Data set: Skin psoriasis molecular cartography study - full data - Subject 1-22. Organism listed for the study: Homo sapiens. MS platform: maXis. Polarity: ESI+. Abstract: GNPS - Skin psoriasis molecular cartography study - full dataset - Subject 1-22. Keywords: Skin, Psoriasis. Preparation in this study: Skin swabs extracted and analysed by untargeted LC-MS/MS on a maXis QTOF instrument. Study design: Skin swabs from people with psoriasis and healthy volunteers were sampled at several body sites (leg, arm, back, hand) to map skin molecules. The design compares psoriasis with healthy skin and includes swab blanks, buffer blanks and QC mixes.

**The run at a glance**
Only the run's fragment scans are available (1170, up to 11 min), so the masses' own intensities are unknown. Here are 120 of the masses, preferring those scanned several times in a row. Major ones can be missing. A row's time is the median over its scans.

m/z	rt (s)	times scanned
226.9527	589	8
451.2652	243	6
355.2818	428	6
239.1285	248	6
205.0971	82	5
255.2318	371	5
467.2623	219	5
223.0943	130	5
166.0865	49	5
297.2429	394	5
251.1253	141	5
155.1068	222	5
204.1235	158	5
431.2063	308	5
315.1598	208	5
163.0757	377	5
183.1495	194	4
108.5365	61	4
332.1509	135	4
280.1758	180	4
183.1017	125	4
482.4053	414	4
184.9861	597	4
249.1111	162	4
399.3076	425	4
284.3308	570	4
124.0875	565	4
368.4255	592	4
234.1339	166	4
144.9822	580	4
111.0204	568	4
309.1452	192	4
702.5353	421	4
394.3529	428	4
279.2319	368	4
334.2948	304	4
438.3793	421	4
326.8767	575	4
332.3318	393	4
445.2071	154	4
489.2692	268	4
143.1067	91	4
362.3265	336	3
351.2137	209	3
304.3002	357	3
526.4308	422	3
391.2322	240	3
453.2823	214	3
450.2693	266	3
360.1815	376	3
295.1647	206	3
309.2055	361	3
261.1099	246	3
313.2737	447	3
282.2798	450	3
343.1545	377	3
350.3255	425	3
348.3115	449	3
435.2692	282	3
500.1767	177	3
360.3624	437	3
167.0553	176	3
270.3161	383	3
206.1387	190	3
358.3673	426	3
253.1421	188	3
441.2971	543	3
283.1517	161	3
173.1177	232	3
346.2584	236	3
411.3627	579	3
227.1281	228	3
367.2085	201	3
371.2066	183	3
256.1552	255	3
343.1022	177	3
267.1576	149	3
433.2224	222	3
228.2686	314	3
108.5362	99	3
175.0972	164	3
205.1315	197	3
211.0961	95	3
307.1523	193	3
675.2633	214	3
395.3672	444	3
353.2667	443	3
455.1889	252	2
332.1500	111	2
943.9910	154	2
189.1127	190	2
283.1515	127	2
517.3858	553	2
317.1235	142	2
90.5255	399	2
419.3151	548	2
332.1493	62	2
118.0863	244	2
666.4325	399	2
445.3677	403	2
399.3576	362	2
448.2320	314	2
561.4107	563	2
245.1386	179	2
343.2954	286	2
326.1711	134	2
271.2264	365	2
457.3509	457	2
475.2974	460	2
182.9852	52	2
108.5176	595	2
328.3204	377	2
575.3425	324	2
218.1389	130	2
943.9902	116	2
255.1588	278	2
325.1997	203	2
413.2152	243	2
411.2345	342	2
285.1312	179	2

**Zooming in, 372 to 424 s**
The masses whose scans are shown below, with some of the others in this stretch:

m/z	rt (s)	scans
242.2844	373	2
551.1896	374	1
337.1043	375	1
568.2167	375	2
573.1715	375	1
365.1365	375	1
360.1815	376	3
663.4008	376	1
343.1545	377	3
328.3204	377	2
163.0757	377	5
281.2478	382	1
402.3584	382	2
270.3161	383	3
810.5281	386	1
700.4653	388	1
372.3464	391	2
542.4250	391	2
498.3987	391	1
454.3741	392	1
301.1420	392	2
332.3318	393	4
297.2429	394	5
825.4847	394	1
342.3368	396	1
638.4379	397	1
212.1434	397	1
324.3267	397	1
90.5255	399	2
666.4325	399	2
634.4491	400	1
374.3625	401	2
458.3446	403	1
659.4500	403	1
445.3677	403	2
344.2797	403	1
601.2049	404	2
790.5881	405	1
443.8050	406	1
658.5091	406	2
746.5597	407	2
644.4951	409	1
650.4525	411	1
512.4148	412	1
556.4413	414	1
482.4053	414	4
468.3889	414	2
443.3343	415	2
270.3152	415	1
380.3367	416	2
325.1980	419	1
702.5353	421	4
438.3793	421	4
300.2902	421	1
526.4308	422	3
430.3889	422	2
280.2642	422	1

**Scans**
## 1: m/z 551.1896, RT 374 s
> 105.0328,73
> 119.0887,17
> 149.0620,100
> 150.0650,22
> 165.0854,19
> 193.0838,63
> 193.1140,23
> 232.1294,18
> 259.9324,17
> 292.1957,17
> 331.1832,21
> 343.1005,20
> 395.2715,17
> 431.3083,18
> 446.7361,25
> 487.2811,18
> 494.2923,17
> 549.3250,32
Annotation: The ion is C30H31O10+. This scan alone may not settle the call. Much of the strong signal is not assigned to this ion.

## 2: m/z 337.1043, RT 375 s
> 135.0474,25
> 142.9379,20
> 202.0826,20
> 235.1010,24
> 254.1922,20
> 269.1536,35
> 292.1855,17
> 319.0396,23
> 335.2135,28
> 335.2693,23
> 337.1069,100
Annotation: The ion is C18H18NaO5+. Another ion of the same compound would help confirm this. Much of the strong signal is not assigned to this ion.

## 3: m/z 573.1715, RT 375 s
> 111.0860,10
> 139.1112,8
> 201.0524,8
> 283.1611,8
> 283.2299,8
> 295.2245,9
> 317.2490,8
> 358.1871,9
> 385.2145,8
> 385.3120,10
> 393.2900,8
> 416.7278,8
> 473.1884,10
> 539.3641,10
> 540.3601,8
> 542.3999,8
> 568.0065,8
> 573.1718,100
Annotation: The ion is C30H30NaO10+. Another ion of the same compound would help confirm this.

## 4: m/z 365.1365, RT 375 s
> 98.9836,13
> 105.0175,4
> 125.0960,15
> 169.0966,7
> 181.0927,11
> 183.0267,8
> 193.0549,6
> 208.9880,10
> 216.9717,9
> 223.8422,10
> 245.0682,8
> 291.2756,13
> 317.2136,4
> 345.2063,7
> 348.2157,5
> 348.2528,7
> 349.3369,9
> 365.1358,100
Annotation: Best ion formula, uncertain: C20H22NaO5+. This scan alone may not settle the call.

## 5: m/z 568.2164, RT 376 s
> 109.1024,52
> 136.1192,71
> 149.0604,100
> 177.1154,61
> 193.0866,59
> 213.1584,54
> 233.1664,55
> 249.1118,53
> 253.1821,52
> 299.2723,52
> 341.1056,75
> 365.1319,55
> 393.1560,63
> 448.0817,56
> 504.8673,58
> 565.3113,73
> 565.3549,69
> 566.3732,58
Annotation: The ion is C30H34NO10+. This scan alone may not settle the call.

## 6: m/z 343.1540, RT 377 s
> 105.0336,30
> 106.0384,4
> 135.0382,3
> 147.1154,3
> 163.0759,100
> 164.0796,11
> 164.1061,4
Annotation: Tentatively Di(propylene glycol) dibenzoate, CC(COCC(C)OC(=O)c1ccccc1)OC(=O)c1ccccc1 (C20H22O5, [M+H]+). This scan alone may not settle the call. Confidence 0.50.
Peak formulas, by exact mass:
  m/z 105.0336 C7H5O+
  m/z 163.0759 C10H11O2+
Possible structures for C20H22O5 [M+H]+ (probability):
  Di(propylene glycol) dibenzoate, CC(COCC(C)OC(=O)c1ccccc1)OC(=O)c1ccccc1 0.50
  3-(3-benzoyloxypropoxy)propyl benzoate, O=C(OCCCOCCCOC(=O)c1ccccc1)c1ccccc1 0.06
  2-(2-benzoyloxypropoxy)propyl benzoate, CC(COC(=O)c1ccccc1)OCC(C)OC(=O)c1ccccc1 0.06
  other 0.38

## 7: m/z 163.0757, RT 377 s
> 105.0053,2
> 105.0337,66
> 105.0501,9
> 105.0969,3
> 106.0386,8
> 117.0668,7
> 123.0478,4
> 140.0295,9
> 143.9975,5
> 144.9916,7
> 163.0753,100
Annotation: Likely formula C10H10O2 ([M+H]+, ion C10H11O2+). Confidence 0.97.
Peak formulas, by exact mass:
  m/z 105.0337 C7H5O+
  m/z 163.0753 C10H11O2+ (precursor)

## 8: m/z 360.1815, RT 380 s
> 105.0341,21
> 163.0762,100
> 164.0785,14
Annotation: Comes out with scan 6, and together they fit one molecule, C20H22O5, as [M+H]+ there and [M+NH4]+ here. Tentatively Di(propylene glycol) dibenzoate, CC(COCC(C)OC(=O)c1ccccc1)OC(=O)c1ccccc1 (C20H22O5, [M+NH4]+). Confidence 0.63. Class: Benzene and substituted derivatives.
Peak formulas, by exact mass:
  m/z 105.0341 C7H5O+
  m/z 163.0762 C10H11O2+
Possible structures for C20H22O5 [M+NH4]+ (probability):
  Di(propylene glycol) dibenzoate, CC(COCC(C)OC(=O)c1ccccc1)OC(=O)c1ccccc1 0.63
  2-(2-benzoyloxypropoxy)propyl benzoate, CC(COC(=O)c1ccccc1)OCC(C)OC(=O)c1ccccc1 0.14
  2-(1-benzoyloxypropan-2-yloxy)propyl benzoate, CC(COC(=O)c1ccccc1)OC(C)COC(=O)c1ccccc1 0.06
  3-(3-benzoyloxypropoxy)propyl benzoate, O=C(OCCCOCCCOC(=O)c1ccccc1)c1ccccc1 0.04
  other 0.13

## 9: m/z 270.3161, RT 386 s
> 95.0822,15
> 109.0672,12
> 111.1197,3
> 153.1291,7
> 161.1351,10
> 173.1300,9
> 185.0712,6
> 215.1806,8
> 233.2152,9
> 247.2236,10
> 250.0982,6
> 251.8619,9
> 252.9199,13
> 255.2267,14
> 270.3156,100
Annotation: Best ion formula, uncertain: C18H40N+. This scan alone may not settle the call.

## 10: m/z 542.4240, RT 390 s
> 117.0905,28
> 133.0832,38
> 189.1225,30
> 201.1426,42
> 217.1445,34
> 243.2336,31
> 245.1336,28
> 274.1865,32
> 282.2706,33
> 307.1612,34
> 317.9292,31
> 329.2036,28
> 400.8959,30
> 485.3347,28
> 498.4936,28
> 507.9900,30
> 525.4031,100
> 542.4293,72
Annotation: The ion is C27H60NO9+. This scan alone may not settle the call. Much of the strong signal is not assigned to this ion.

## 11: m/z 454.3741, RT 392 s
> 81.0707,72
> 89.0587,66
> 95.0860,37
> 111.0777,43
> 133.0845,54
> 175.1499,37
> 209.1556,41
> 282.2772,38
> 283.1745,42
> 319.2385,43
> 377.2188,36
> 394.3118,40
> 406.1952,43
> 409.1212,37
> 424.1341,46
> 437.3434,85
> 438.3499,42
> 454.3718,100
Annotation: The ion is C23H52NO7+. This scan alone may not settle the call. Much of the strong signal is not assigned to this ion.

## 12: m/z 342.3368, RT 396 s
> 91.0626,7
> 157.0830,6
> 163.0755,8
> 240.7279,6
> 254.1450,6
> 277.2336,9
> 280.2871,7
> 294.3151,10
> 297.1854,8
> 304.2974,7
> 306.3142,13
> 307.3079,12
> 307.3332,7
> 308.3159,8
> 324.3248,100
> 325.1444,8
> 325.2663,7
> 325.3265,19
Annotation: Likely formula C21H43NO2 ([M+H]+, ion C21H44NO2+). Confidence 0.77.
Peak formulas, by exact mass:
  m/z 294.3151 C20H40N+
  m/z 306.3142 C21H40N+
  m/z 324.3248 C21H42NO+

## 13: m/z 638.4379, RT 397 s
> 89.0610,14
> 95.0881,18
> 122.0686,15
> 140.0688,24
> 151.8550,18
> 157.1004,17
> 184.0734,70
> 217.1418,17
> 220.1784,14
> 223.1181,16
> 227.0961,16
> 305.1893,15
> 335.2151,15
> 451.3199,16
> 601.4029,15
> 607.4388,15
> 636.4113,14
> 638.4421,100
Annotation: Best ion formula, uncertain: C32H65NO9P+. This scan alone may not settle the call.

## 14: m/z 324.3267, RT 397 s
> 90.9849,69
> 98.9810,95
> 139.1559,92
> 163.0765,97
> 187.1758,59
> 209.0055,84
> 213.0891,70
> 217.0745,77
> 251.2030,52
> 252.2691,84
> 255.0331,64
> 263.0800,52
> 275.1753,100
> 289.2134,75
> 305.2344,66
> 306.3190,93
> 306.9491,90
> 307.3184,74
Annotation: Best ion formula, uncertain: C21H42NO+. Another ion of the same compound would help confirm this. Much of the strong signal is not assigned to this ion.

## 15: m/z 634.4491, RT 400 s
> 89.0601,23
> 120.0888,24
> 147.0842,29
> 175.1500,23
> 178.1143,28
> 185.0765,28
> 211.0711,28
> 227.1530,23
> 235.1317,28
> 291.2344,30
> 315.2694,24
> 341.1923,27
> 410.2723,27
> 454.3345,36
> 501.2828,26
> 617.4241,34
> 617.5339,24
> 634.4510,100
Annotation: Best ion formula, uncertain: C33H64NO10+. This scan alone may not settle the call. Much of the strong signal is not assigned to this ion.

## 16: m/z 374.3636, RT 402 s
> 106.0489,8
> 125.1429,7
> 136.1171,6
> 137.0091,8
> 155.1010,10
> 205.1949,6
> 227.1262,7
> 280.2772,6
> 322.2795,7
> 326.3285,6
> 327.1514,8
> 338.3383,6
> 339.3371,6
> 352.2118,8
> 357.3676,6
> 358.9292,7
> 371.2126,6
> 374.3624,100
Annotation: Best ion formula, uncertain: C22H48NO3+. This scan alone may not settle the call.

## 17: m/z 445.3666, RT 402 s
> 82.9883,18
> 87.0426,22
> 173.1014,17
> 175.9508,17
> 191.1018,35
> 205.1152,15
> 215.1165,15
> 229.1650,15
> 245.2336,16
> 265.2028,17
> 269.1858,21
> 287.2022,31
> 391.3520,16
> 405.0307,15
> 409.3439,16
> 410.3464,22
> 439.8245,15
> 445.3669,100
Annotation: Best ion formula, uncertain: C29H49O3+. Much of the strong signal is not assigned to this ion.

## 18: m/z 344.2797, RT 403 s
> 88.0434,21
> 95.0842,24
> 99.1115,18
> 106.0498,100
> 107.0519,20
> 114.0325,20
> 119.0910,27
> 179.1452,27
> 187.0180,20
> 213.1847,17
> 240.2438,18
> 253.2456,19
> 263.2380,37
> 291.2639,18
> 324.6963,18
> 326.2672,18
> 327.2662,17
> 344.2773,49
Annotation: Best ion formula, uncertain: C19H38NO4+. Much of the strong signal is not assigned to this ion.

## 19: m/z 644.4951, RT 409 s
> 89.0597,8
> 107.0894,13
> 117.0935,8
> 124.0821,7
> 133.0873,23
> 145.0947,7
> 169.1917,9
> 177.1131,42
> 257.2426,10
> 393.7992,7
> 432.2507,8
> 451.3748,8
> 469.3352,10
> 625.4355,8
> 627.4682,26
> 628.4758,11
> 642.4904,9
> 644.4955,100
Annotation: Best ion formula, uncertain: C32H70NO11+.

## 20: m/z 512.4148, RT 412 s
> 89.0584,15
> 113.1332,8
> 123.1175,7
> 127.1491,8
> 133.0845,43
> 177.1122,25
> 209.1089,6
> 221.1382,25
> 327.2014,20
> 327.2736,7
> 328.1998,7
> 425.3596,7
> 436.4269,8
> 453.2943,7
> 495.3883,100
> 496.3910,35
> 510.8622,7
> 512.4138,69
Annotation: Tentatively Dodecylheptaglycol, CCCCCCCCCCCCOCCOCCOCCOCCOCCOCCOCCO or a related isomer (C26H54O8, [M+NH4]+). Confidence 0.51.
Peak formulas, by exact mass:
  m/z 89.0584 C4H9O2+
  m/z 113.1332 C8H17+
  m/z 123.1175 C9H15+
  m/z 127.1491 C9H19+
  m/z 177.1122 C8H17O4+
  m/z 221.1382 C10H21O5+
  m/z 327.2014 C14H31O8+
  m/z 495.3883 C26H55O8+
  m/z 512.4138 C26H58NO8+ (precursor)

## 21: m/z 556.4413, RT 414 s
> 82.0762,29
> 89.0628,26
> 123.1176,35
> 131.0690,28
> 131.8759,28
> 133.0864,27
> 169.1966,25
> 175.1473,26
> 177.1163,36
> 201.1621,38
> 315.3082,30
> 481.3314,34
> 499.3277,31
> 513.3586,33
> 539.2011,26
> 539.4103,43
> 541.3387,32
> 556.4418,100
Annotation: Likely formula C28H58O9 ([M+NH4]+, ion C28H62NO9+).

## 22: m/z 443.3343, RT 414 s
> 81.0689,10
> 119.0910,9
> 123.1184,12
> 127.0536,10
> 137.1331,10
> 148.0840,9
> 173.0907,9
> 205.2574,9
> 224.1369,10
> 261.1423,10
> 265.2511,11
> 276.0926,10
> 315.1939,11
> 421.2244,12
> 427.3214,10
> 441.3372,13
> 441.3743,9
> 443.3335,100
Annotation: Best ion formula, uncertain: C25H47O6+. This scan alone may not settle the call.

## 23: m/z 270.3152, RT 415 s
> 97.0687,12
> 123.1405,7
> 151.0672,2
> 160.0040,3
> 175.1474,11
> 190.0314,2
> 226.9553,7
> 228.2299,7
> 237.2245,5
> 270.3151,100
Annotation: Best ion formula, uncertain: C18H40N+.

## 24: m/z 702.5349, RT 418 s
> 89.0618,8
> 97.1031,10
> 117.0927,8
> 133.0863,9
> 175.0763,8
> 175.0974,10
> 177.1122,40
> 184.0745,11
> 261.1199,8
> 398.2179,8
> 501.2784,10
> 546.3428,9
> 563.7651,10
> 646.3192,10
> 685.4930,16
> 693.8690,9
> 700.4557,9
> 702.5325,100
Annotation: Best ion formula, uncertain: C35H76NO12+.

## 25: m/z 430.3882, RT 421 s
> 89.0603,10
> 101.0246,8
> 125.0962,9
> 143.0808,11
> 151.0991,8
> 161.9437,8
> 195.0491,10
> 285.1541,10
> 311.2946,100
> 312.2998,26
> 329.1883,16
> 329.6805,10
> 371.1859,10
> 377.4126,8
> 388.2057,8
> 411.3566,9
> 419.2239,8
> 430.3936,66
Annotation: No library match. Tentative formulas, best first: C25H52NO4+, score 0.26. Fragments with one fitting formula: 89.0603 C4H9O2+.

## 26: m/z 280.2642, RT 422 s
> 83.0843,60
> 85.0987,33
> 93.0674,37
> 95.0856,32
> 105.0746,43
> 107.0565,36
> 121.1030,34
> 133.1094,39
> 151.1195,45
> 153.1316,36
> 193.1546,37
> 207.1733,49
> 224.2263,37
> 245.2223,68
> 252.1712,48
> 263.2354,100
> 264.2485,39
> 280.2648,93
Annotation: Tentatively the lipid FA 18:2 amide (C18H33NO, [M+H]+). Much of the strong signal is not assigned to this ion.

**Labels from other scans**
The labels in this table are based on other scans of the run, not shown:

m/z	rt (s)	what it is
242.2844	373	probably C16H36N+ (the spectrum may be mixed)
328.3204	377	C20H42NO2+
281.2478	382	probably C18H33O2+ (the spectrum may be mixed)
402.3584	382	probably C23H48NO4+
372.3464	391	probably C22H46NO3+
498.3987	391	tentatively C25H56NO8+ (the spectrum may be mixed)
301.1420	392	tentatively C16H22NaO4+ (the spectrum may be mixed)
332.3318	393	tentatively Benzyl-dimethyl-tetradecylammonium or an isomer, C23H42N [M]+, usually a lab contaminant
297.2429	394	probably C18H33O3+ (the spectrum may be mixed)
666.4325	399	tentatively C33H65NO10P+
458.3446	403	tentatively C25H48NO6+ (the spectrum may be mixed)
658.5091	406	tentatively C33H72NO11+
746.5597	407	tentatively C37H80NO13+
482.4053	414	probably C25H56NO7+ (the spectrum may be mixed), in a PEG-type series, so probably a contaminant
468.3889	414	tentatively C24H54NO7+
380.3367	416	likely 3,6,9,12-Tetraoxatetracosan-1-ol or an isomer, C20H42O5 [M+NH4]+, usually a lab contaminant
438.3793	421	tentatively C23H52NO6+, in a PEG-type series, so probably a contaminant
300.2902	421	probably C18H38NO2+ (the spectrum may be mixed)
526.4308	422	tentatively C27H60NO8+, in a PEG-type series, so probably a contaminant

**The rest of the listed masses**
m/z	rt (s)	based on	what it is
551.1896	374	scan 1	probably C30H31O10+ (the spectrum may be mixed)
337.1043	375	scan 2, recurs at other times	probably C18H18NaO5+ (the spectrum may be mixed) (perhaps background, or a peak's tail)
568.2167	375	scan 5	probably C30H34NO10+
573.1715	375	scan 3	probably C30H30NaO10+
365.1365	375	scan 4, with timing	probably [M+Na]+ of the molecule that gives 343.1545 (tentatively Di(propylene glycol) dibenzoate), usually a lab contaminant
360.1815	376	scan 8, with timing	probably [M+NH4]+ of the molecule that gives 343.1545 (tentatively Di(propylene glycol) dibenzoate), usually a lab contaminant
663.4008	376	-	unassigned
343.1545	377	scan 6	tentatively Di(propylene glycol) dibenzoate, C20H22O5 [M+H]+, usually a lab contaminant
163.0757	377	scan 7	probably C10H10O2 [M+H]+
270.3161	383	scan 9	tentatively C18H40N+
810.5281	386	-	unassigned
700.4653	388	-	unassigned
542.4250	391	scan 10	probably C27H60NO9+ (the spectrum may be mixed)
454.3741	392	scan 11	probably C23H52NO7+ (the spectrum may be mixed)
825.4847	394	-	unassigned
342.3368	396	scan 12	probably C21H43NO2 [M+H]+
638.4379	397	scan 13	tentatively C32H65NO9P+
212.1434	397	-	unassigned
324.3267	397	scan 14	tentatively C21H42NO+ (the spectrum may be mixed)
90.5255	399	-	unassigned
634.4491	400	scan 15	tentatively C33H64NO10+ (the spectrum may be mixed)
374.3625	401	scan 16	tentatively C22H48NO3+
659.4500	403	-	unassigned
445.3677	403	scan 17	tentatively C29H49O3+ (the spectrum may be mixed)
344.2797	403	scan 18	tentatively C19H38NO4+ (the spectrum may be mixed)
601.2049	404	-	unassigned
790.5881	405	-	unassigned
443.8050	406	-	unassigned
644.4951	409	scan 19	tentatively C32H70NO11+
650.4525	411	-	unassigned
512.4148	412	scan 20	tentatively Dodecylheptaglycol or an isomer, C26H54O8 [M+NH4]+, usually a lab contaminant
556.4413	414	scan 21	probably C28H58O9 [M+NH4]+
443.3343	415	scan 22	tentatively C25H47O6+
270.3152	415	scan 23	tentatively C18H40N+
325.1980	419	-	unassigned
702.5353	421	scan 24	tentatively C35H76NO12+
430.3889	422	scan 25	unassigned
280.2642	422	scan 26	tentatively FA 18:2 amide, C18H33NO [M+H]+ (the spectrum may be mixed)

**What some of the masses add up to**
- At 377 s, 3 masses probably come from one molecule, tentatively Di(propylene glycol) dibenzoate (C20H22O5), usually a lab contaminant: 343.1545 [M+H]+, 365.1365 [M+Na]+ and 360.1815 [M+NH4]+.